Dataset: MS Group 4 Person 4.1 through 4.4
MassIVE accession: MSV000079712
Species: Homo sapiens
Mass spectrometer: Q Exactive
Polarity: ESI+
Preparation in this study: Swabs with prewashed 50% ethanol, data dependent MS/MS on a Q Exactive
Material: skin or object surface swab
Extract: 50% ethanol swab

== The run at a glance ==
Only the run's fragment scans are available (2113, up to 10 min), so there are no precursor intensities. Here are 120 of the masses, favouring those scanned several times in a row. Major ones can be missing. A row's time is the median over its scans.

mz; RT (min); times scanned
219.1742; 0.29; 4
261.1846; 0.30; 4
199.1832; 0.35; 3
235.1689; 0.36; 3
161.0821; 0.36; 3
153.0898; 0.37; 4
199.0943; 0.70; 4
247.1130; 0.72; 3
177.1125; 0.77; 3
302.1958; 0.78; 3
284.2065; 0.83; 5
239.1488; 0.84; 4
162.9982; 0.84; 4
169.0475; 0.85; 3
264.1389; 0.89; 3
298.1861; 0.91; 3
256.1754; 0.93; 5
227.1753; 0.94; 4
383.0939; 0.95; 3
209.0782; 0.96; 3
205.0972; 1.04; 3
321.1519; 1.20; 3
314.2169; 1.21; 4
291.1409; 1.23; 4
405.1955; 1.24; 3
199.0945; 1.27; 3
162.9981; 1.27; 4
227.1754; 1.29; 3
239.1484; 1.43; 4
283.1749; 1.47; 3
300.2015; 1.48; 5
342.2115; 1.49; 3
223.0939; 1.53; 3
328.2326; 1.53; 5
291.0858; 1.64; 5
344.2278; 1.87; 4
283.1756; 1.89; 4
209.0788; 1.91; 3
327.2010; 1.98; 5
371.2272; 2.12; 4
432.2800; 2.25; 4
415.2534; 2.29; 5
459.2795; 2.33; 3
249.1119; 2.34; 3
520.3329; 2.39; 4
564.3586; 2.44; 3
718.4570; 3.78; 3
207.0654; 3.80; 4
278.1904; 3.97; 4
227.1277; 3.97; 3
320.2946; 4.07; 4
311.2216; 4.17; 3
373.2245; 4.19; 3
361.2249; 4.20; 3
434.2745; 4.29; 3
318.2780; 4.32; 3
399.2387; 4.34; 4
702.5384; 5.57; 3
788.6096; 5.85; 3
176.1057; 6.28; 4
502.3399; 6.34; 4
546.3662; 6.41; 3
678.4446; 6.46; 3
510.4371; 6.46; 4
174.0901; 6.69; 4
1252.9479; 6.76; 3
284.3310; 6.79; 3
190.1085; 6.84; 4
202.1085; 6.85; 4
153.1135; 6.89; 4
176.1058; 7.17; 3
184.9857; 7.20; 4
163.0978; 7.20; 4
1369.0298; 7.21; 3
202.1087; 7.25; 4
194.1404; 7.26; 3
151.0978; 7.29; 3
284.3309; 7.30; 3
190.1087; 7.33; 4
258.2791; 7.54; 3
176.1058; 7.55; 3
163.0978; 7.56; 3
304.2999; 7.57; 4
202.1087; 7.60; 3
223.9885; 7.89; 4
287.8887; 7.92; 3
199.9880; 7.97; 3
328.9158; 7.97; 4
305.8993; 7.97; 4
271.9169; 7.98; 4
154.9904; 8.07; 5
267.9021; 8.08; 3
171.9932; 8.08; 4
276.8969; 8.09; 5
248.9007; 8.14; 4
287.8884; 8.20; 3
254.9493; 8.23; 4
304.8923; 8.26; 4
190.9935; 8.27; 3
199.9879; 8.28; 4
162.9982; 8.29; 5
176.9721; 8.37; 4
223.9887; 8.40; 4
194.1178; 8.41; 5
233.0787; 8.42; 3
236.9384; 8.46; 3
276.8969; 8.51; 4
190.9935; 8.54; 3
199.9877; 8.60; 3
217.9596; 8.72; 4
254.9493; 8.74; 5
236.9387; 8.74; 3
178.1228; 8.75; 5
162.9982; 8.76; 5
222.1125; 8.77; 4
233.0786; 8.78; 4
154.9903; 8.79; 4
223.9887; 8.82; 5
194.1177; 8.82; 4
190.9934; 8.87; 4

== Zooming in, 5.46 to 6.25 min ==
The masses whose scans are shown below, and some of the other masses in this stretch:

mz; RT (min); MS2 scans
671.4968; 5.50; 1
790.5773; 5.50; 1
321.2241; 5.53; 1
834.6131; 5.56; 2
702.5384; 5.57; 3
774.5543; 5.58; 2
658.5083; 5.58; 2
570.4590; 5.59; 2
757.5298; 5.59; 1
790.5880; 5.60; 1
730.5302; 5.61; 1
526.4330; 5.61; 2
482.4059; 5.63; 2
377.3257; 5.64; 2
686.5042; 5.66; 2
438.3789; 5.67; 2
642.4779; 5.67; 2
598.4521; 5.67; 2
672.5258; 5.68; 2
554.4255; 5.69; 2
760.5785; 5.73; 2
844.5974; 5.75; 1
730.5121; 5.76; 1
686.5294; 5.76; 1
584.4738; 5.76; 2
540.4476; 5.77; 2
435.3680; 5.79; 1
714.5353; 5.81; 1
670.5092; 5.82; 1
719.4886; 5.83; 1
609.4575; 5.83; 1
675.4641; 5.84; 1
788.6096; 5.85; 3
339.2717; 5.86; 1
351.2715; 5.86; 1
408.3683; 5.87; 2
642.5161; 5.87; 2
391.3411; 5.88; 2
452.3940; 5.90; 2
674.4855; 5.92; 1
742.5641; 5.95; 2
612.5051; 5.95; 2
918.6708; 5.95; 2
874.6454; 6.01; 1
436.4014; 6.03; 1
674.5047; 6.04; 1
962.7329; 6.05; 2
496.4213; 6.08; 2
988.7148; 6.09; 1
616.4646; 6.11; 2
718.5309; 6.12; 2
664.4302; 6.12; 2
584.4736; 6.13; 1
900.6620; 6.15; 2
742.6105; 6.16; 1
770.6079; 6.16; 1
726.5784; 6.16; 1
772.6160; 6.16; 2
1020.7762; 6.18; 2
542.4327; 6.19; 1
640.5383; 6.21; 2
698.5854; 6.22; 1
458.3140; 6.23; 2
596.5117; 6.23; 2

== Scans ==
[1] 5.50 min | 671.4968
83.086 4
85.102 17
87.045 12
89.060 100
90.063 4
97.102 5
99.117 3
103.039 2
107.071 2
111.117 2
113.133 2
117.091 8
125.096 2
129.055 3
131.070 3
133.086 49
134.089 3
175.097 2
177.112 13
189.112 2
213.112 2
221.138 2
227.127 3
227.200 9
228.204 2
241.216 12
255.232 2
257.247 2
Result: Ion formula probably C34H71O12+. Confidence 0.80.
Annotated peaks:
- m/z 85.102 C6H13+
- m/z 87.045 C4H7O2+
- m/z 89.060 C4H9O2+
- m/z 97.102 C7H13+
- m/z 117.091 C6H13O2+
- m/z 227.200 C14H27O2+
- m/z 241.216 C15H29O2+

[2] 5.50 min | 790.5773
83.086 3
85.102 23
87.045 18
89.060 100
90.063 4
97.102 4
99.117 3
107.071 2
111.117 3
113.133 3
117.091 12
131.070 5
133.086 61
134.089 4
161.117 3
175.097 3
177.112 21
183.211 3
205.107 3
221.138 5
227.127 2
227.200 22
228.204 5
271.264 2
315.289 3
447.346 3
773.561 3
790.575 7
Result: Low-mass fragments fit 117.091 C6H13O2+, 89.060 C4H9O2+, 87.045 C4H7O2+, 85.102 C6H13+.

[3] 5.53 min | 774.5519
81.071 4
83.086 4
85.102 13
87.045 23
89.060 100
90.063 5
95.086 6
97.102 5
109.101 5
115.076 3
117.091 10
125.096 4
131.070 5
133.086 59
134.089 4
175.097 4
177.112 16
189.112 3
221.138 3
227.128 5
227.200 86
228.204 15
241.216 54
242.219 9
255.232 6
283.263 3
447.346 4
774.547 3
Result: Low-mass fragments fit 117.091 C6H13O2+, 97.102 C7H13+, 95.086 C7H11+, 89.060 C4H9O2+, 87.045 C4H7O2+, 85.102 C6H13+.

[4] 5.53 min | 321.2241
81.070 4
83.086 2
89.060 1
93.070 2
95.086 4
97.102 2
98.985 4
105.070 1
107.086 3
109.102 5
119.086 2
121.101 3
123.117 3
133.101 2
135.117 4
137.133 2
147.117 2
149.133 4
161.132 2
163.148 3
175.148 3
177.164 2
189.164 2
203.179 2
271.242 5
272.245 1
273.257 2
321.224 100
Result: Formula candidates: C20H33OS+, score 0.82. Under C20H33OS+: fragments: 273.257 C20H33+, 271.242 C20H31+, 203.179 C15H23+, 189.164 C14H21+, 177.164 C13H21+, 175.148 C13H19+, 163.148 C12H19+, 161.132 C12H17+, 149.133 C11H17+, 147.117 C11H15+, 137.133 C10H17+, 135.117 C10H15+, 123.117 C9H15+, 121.101 C9H13+, 119.086 C9H11+, 109.102 C8H13+, 107.086 C8H11+, 105.070 C8H9+, 97.102 C7H13+, 95.086 C7H11+, 93.070 C7H9+, 83.086 C6H11+, 81.070 C6H9+.

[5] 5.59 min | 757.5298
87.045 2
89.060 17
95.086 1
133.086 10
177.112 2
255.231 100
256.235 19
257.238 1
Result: [M+H]+ of C38H76O14; probably CCCCCCCCCCCCCC(=O)OCCOCCOCCOCCOCCOCCOCCOCCOCCOCCOCCOCCO or a near isomer. Confidence 0.73.
Annotated peaks:
- m/z 89.060 C4H9O2+
- m/z 255.231 C16H31O2+

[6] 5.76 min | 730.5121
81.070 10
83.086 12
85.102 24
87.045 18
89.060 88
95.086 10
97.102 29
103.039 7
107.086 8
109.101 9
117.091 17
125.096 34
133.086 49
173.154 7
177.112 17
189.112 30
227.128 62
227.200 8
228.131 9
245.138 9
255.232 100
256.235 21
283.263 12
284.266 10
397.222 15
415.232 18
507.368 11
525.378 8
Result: Low-mass fragments fit 117.091 C6H13O2+, 109.101 C8H13+, 107.086 C8H11+, 103.039 C4H7O3+, 97.102 C7H13+, 95.086 C7H11+, 89.060 C4H9O2+, 87.045 C4H7O2+, 85.102 C6H13+, 83.086 C6H11+, 81.070 C6H9+. Formula candidates: C39H72NO11+, score 0.11.

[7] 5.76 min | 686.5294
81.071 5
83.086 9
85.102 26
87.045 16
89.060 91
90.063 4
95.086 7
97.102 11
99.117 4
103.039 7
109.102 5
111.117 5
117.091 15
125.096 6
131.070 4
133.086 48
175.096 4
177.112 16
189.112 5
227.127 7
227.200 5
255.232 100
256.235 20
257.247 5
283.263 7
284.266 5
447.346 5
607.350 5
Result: Low-mass fragments fit 117.091 C6H13O2+, 103.039 C4H7O3+, 97.102 C7H13+, 95.086 C7H11+, 89.060 C4H9O2+, 87.045 C4H7O2+, 85.102 C6H13+, 83.086 C6H11+.

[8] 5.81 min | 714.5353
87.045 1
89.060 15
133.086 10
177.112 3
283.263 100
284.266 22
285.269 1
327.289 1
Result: [M+NH4]+ of C36H72O12; probably CCCCCCCCCCCCCCCC(=O)OCCOCCOCCOCCOCCOCCOCCOCCOCCOCCO or a near isomer. Confidence 0.74. Likely class: Fatty Acyls.
Annotated peaks:
- m/z 89.060 C4H9O2+
- m/z 283.263 C18H35O2+

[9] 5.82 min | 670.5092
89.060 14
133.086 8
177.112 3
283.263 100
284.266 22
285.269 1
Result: [M+NH4]+ of C34H68O11; probably CCCCCCCCCCCCCCCC(=O)OCCOCCOCCOCCOCCOCCOCCOCCOCCO or a near isomer. Confidence 0.71. Likely class: Fatty Acyls.
Annotated peaks:
- m/z 89.060 C4H9O2+
- m/z 283.263 C18H35O2+

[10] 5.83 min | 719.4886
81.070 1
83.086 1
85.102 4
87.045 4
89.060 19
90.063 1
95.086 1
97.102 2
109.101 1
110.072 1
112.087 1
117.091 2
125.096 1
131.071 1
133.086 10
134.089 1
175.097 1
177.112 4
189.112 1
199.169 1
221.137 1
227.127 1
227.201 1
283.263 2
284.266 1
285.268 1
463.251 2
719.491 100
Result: Elutes with scan 8, and the two masses fit one molecule, C36H72O12, as [M+NH4]+ there and [M+Na]+ here. Tentatively CCCCCCCCCCCCCCCC(=O)OCCOCCOCCOCCOCCOCCOCCOCCOCCOCCO or a related isomer (C36H72O12, [M+Na]+). This ion alone may not settle the call. Confidence 0.55.
Annotated peaks:
- m/z 81.070 C6H9+
- m/z 83.086 C6H11+
- m/z 85.102 C6H13+
- m/z 87.045 C4H7O2+
- m/z 89.060 C4H9O2+
- m/z 95.086 C7H11+
- m/z 97.102 C7H13+
- m/z 109.101 C8H13+
- m/z 117.091 C6H13O2+
- m/z 125.096 C8H13O+
- m/z 131.071 C6H11O3+
- m/z 189.112 C9H17O4+
- m/z 199.169 C12H23O2+
- m/z 227.127 C12H19O4+
- m/z 227.201 C14H27O2+
- m/z 283.263 C18H35O2+
- m/z 463.251 C20H40NaO10+
- m/z 719.491 C36H72NaO12+ (precursor)

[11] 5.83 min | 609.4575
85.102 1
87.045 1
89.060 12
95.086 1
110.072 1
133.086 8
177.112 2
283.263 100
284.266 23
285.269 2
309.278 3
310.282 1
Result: [M+H]+ of C32H64O10; probably CCCCCCCCCCCCCCCC(=O)OCCOCCOCCOCCOCCOCCOCCOCCO or a near isomer. Confidence 0.73.
Annotated peaks:
- m/z 89.060 C4H9O2+
- m/z 283.263 C18H35O2+

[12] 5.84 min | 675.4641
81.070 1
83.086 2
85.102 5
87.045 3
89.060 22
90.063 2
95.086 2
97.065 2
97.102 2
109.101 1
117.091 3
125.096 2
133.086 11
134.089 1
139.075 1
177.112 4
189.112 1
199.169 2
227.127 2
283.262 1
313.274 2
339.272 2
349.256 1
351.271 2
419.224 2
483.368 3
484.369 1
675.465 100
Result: Comes out with scan 9, and together they fit one molecule, C34H68O11, as [M+NH4]+ there and [M+Na]+ here. Tentatively CCCCCCCCCCCCCCCC(=O)OCCOCCOCCOCCOCCOCCOCCOCCOCCO or a related isomer (C34H68O11, [M+Na]+). This ion alone may not settle the call. Confidence 0.58.
Annotated peaks:
- m/z 81.070 C6H9+
- m/z 83.086 C6H11+
- m/z 85.102 C6H13+
- m/z 87.045 C4H7O2+
- m/z 89.060 C4H9O2+
- m/z 95.086 C7H11+
- m/z 97.065 C6H9O+
- m/z 97.102 C7H13+
- m/z 109.101 C8H13+
- m/z 117.091 C6H13O2+
- m/z 125.096 C8H13O+
- m/z 139.075 C8H11O2+
- m/z 189.112 C9H17O4+
- m/z 199.169 C12H23O2+
- m/z 227.127 C12H19O4+
- m/z 313.274 C19H37O3+
- m/z 483.368 C26H52NaO6+
- m/z 675.465 C34H68NaO11+ (precursor)

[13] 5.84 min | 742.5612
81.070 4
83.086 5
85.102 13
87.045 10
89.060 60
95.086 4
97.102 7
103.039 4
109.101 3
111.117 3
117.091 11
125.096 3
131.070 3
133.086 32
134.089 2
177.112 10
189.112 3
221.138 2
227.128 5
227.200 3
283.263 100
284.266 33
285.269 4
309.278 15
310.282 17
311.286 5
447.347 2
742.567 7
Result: Low-mass fragments fit 117.091 C6H13O2+, 97.102 C7H13+, 89.060 C4H9O2+, 87.045 C4H7O2+, 85.102 C6H13+.

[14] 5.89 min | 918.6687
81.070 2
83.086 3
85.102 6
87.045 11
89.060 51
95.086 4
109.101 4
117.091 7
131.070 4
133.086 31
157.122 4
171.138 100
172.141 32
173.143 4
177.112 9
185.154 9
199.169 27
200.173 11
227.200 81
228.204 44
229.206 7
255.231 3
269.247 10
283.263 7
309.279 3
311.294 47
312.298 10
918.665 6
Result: Tentatively CCCCCCCCCCCCCCCCCC(=O)OCCOCCOCCOCCOCCOCCOCCOCCOCCOCCOCCOCCOCCOCCO or a related isomer (C46H92O16, [M+NH4]+). A better scan would help confirm this. Confidence 0.63.
Annotated peaks:
- m/z 85.102 C6H13+
- m/z 87.045 C4H7O2+
- m/z 89.060 C4H9O2+
- m/z 95.086 C7H11+
- m/z 109.101 C8H13+
- m/z 117.091 C6H13O2+
- m/z 157.122 C9H17O2+
- m/z 171.138 C10H19O2+
- m/z 185.154 C11H21O2+
- m/z 199.169 C12H23O2+
- m/z 227.200 C14H27O2+
- m/z 269.247 C17H33O2+
- m/z 283.263 C18H35O2+
- m/z 311.294 C20H39O2+
- m/z 918.665 C46H96NO16+ (precursor)

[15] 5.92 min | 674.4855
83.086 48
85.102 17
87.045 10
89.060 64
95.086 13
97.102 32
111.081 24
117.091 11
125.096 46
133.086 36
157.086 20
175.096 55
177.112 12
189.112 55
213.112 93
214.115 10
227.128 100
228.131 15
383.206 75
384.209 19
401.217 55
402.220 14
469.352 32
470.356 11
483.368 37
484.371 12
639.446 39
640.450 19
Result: Ion formula probably C36H68NO10+.
Annotated peaks:
- m/z 83.086 C6H11+
- m/z 85.102 C6H13+
- m/z 87.045 C4H7O2+
- m/z 95.086 C7H11+
- m/z 97.102 C7H13+
- m/z 111.081 C7H11O+
- m/z 117.091 C6H13O2+
- m/z 125.096 C8H13O+
- m/z 157.086 C8H13O3+
- m/z 175.096 C8H15O4+
- m/z 189.112 C9H17O4+
- m/z 213.112 C11H17O4+
- m/z 227.128 C12H19O4+
- m/z 401.217 C20H33O8+
- m/z 469.352 C27H49O6+
- m/z 483.368 C28H51O6+
- m/z 639.446 C36H63O9+

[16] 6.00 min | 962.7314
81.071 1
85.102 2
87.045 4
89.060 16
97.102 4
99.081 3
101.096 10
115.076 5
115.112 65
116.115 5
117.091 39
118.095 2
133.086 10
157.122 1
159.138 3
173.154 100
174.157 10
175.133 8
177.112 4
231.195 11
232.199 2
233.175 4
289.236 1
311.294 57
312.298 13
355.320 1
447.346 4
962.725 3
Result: Ion formula probably C49H104NO16+. Confidence 0.50.
Annotated peaks:
- m/z 89.060 C4H9O2+
- m/z 101.096 C6H13O+
- m/z 115.076 C6H11O2+
- m/z 115.112 C7H15O+
- m/z 117.091 C6H13O2+
- m/z 173.154 C10H21O2+
- m/z 175.133 C9H19O3+
- m/z 231.195 C13H27O3+
- m/z 233.175 C12H25O4+
- m/z 311.294 C20H39O2+
- m/z 447.346 C28H47O4+
Structure candidates for C49H100O16 [M+NH4]+, most likely first:
- CCCCOCC(C)OCC(C)OCC(C)OCC(C)OCC(C)OCC(C)OCC(C)OCC(C)OCC(C)OCC(C)OCC(C)OCC(C)OCC(C)OCC(C)OCC(C)O (in silico) 0.13
- none of these 0.87

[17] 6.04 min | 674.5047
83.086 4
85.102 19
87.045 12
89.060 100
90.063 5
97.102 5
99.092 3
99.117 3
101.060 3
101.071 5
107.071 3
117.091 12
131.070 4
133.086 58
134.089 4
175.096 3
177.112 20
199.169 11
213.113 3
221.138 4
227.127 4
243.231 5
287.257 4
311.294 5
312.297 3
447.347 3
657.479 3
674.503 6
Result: Tentatively CCCCCCCCCCCOCCOCCOCCOCCOCCOCCOCCOCCOCCOCCOCCO or a related isomer (C33H68O12, [M+NH4]+). Confidence 0.52. Likely class: Organooxygen compounds.
Annotated peaks:
- m/z 83.086 C6H11+
- m/z 85.102 C6H13+
- m/z 87.045 C4H7O2+
- m/z 89.060 C4H9O2+
- m/z 97.102 C7H13+
- m/z 117.091 C6H13O2+
- m/z 199.169 C12H23O2+
- m/z 221.138 C10H21O5+
- m/z 243.231 C15H31O2+
- m/z 287.257 C17H35O3+
- m/z 311.294 C20H39O2+
- m/z 674.503 C33H72NO12+ (precursor)
Structure candidates for C33H68O12 [M+NH4]+, most likely first:
- CCCCCCCCCCCOCCOCCOCCOCCOCCOCCOCCOCCOCCOCCOCCO 0.36
- none of these 0.64

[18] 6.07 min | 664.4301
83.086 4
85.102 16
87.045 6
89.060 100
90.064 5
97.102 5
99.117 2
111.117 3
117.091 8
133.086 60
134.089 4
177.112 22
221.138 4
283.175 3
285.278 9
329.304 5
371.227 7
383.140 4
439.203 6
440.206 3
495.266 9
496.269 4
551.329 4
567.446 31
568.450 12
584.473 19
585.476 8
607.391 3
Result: C30H66NO12S+; most likely C30H62O12S as [M+NH4]+. No structure assigned. Confidence 0.90. Likely class: Organic sulfuric acids and derivatives.
Annotated peaks:
- m/z 85.102 C6H13+
- m/z 87.045 C4H7O2+
- m/z 89.060 C4H9O2+
- m/z 97.102 C7H13+
- m/z 117.091 C6H13O2+
- m/z 285.278 C18H37O2+
- m/z 329.304 C20H41O3+
- m/z 371.227 C16H35O9+
- m/z 567.446 C30H63O9+
Structure candidates for C30H62O12S [M+NH4]+, most likely first:
- CCCCCCCCCCCCCCOCCOCCOCCOCCOCCOCCOCCOCCOS(=O)(=O)O 0.50
- none of these 0.50

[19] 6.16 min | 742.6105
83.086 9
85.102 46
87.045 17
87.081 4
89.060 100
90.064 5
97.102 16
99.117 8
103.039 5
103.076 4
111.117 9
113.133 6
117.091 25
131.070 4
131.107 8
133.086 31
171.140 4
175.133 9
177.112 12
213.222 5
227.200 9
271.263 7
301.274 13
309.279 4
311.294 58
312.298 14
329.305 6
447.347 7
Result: Low-mass fragments fit 117.091 C6H13O2+, 113.133 C8H17+, 111.117 C8H15+, 99.117 C7H15+, 97.102 C7H13+, 89.060 C4H9O2+, 87.045 C4H7O2+, 85.102 C6H13+, 83.086 C6H11+.

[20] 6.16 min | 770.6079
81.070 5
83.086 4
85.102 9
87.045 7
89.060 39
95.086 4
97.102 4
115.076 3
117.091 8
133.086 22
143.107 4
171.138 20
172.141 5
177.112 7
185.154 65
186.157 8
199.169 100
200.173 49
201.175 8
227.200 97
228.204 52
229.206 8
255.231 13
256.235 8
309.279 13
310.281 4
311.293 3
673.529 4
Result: Low-mass fragments fit 117.091 C6H13O2+, 89.060 C4H9O2+, 87.045 C4H7O2+, 85.102 C6H13+, 81.070 C6H9+.

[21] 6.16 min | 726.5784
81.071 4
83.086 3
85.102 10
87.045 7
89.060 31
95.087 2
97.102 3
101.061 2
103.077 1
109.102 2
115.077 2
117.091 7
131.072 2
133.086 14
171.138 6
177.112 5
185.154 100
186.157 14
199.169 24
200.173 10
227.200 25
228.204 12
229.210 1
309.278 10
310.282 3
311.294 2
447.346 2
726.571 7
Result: Low-mass fragments fit 117.091 C6H13O2+, 89.060 C4H9O2+, 87.045 C4H7O2+, 85.102 C6H13+.

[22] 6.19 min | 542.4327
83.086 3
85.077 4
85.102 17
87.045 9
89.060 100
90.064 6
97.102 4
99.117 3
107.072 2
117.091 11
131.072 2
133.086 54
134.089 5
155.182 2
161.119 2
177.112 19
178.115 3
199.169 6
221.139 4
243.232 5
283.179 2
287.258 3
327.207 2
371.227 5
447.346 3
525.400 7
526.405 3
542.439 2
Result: Low-mass fragments fit 117.091 C6H13O2+, 89.060 C4H9O2+, 87.045 C4H7O2+, 85.102 C6H13+.

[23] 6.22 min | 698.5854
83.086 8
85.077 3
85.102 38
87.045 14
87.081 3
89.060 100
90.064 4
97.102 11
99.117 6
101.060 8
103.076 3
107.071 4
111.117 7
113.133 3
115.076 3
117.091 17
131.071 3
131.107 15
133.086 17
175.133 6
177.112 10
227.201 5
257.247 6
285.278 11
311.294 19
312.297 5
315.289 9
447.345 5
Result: Low-mass fragments fit 117.091 C6H13O2+, 111.117 C8H15+, 101.060 C5H9O2+, 99.117 C7H15+, 97.102 C7H13+, 89.060 C4H9O2+, 87.045 C4H7O2+, 85.102 C6H13+, 83.086 C6H11+.

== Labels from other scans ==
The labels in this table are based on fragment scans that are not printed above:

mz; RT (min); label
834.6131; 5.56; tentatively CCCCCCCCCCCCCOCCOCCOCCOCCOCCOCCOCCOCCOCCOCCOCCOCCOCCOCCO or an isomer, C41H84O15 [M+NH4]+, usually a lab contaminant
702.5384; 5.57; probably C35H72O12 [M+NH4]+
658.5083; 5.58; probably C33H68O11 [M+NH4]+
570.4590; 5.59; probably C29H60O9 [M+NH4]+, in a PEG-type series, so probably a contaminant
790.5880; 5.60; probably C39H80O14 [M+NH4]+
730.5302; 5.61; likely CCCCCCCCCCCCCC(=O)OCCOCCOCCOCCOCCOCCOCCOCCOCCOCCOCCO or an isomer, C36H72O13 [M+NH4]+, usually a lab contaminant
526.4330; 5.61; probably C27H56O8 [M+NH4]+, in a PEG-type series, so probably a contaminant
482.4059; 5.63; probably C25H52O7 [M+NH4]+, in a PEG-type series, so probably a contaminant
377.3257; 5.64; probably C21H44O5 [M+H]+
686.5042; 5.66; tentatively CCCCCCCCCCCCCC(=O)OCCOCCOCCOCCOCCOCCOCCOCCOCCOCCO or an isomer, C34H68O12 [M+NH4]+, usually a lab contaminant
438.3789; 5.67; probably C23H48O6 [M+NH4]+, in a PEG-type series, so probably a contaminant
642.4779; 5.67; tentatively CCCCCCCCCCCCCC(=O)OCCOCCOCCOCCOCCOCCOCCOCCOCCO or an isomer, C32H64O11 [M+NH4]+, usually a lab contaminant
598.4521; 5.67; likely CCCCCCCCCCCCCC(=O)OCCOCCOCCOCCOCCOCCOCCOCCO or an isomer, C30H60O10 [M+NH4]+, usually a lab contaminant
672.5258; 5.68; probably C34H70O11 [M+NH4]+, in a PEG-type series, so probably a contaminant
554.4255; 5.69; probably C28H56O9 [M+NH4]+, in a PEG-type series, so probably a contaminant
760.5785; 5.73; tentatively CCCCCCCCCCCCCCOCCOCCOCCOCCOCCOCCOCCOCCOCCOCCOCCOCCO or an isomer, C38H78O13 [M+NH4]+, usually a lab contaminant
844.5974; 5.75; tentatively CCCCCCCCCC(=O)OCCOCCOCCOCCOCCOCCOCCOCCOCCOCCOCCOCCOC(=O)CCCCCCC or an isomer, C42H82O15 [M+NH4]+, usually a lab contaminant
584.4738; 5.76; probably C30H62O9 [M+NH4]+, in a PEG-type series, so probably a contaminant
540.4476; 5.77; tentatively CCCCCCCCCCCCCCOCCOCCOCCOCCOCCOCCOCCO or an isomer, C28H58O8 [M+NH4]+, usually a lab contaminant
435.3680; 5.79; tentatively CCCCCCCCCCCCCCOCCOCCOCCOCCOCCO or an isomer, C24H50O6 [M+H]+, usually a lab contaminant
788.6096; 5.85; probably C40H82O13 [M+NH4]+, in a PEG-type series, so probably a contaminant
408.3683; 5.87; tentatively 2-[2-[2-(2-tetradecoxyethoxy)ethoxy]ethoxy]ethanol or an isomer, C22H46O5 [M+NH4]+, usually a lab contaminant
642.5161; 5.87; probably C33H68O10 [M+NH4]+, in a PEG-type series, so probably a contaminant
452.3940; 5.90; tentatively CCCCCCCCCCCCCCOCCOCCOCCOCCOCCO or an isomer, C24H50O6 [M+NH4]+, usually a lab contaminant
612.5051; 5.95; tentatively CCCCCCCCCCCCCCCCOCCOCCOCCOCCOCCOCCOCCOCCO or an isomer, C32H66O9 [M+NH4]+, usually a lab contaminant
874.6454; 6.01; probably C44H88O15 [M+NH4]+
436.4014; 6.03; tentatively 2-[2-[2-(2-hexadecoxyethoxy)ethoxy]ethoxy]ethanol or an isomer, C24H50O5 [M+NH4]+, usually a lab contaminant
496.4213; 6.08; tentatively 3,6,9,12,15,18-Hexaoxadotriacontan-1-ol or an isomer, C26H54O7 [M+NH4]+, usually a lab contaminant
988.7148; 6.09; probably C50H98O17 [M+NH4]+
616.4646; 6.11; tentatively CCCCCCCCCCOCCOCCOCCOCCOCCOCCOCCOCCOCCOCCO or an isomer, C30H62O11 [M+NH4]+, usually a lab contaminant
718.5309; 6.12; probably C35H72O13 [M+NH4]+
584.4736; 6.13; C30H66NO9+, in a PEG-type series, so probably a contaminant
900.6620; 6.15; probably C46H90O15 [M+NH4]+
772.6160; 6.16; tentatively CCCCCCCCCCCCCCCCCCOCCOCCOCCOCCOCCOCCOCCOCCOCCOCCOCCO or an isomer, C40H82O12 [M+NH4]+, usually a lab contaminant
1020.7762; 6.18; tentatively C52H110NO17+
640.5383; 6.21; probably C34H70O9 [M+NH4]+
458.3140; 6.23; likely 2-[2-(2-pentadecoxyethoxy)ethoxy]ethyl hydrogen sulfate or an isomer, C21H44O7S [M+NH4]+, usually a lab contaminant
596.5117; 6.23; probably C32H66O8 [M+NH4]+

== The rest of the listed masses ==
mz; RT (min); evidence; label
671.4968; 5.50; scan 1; tentatively C34H71O12+, in a PEG-type series, so probably a contaminant
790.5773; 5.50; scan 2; unassigned
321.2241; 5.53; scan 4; unassigned
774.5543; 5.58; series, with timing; probably [M+NH4]+ of the molecule that gives 757.5298 (C38H76O14), usually a lab contaminant
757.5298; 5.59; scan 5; likely CCCCCCCCCCCCCC(=O)OCCOCCOCCOCCOCCOCCOCCOCCOCCOCCOCCOCCO or an isomer, C38H76O14 [M+H]+, usually a lab contaminant
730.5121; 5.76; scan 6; unassigned
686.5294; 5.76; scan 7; unassigned
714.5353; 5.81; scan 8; likely CCCCCCCCCCCCCCCC(=O)OCCOCCOCCOCCOCCOCCOCCOCCOCCOCCO or an isomer, C36H72O12 [M+NH4]+, usually a lab contaminant
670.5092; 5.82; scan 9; likely CCCCCCCCCCCCCCCC(=O)OCCOCCOCCOCCOCCOCCOCCOCCOCCO or an isomer, C34H68O11 [M+NH4]+, usually a lab contaminant
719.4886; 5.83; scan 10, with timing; probably [M+Na]+ of the molecule that gives 714.5353 (C36H72O12), usually a lab contaminant
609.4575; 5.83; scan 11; likely CCCCCCCCCCCCCCCC(=O)OCCOCCOCCOCCOCCOCCOCCOCCO or an isomer, C32H64O10 [M+H]+, usually a lab contaminant
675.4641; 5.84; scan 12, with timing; probably [M+Na]+ of the molecule that gives 670.5092 (C34H68O11), usually a lab contaminant
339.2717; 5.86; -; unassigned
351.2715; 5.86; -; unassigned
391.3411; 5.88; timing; probably [M+H]+ of the molecule that gives 408.3683 (C22H46O5), usually a lab contaminant
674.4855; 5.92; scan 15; tentatively C36H68NO10+
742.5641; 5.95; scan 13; unassigned
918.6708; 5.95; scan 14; tentatively CCCCCCCCCCCCCCCCCC(=O)OCCOCCOCCOCCOCCOCCOCCOCCOCCOCCOCCOCCOCCOCCO or an isomer, C46H92O16 [M+NH4]+, usually a lab contaminant
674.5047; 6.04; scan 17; tentatively CCCCCCCCCCCOCCOCCOCCOCCOCCOCCOCCOCCOCCOCCOCCO or an isomer, C33H68O12 [M+NH4]+, usually a lab contaminant
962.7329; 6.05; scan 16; tentatively C49H104NO16+
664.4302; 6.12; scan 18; probably C30H62O12S [M+NH4]+, in a PEG-type series, so probably a contaminant
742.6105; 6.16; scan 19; unassigned
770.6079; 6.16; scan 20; unassigned
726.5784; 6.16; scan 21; unassigned
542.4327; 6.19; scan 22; unassigned
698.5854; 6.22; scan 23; unassigned

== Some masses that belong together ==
- At 5.59 min, 2 masses probably come from one molecule, likely CCCCCCCCCCCCCC(=O)OCCOCCOCCOCCOCCOCCOCCOCCOCCOCCOCCOCCO or an isomer (C38H76O14), usually a lab contaminant: 757.5298 [M+H]+ and 774.5543 [M+NH4]+.
- At 5.81 min, 2 masses probably come from one molecule, likely CCCCCCCCCCCCCCCC(=O)OCCOCCOCCOCCOCCOCCOCCOCCOCCOCCO or an isomer (C36H72O12), usually a lab contaminant: 714.5353 [M+NH4]+ and 719.4886 [M+Na]+.
- At 5.82 min, 2 masses probably come from one molecule, likely CCCCCCCCCCCCCCCC(=O)OCCOCCOCCOCCOCCOCCOCCOCCOCCO or an isomer (C34H68O11), usually a lab contaminant: 670.5092 [M+NH4]+ and 675.4641 [M+Na]+.
- At 5.87 min, 2 masses probably come from one molecule, tentatively 2-[2-[2-(2-tetradecoxyethoxy)ethoxy]ethoxy]ethanol or an isomer (C22H46O5), usually a lab contaminant: 408.3683 [M+NH4]+ and 391.3411 [M+H]+.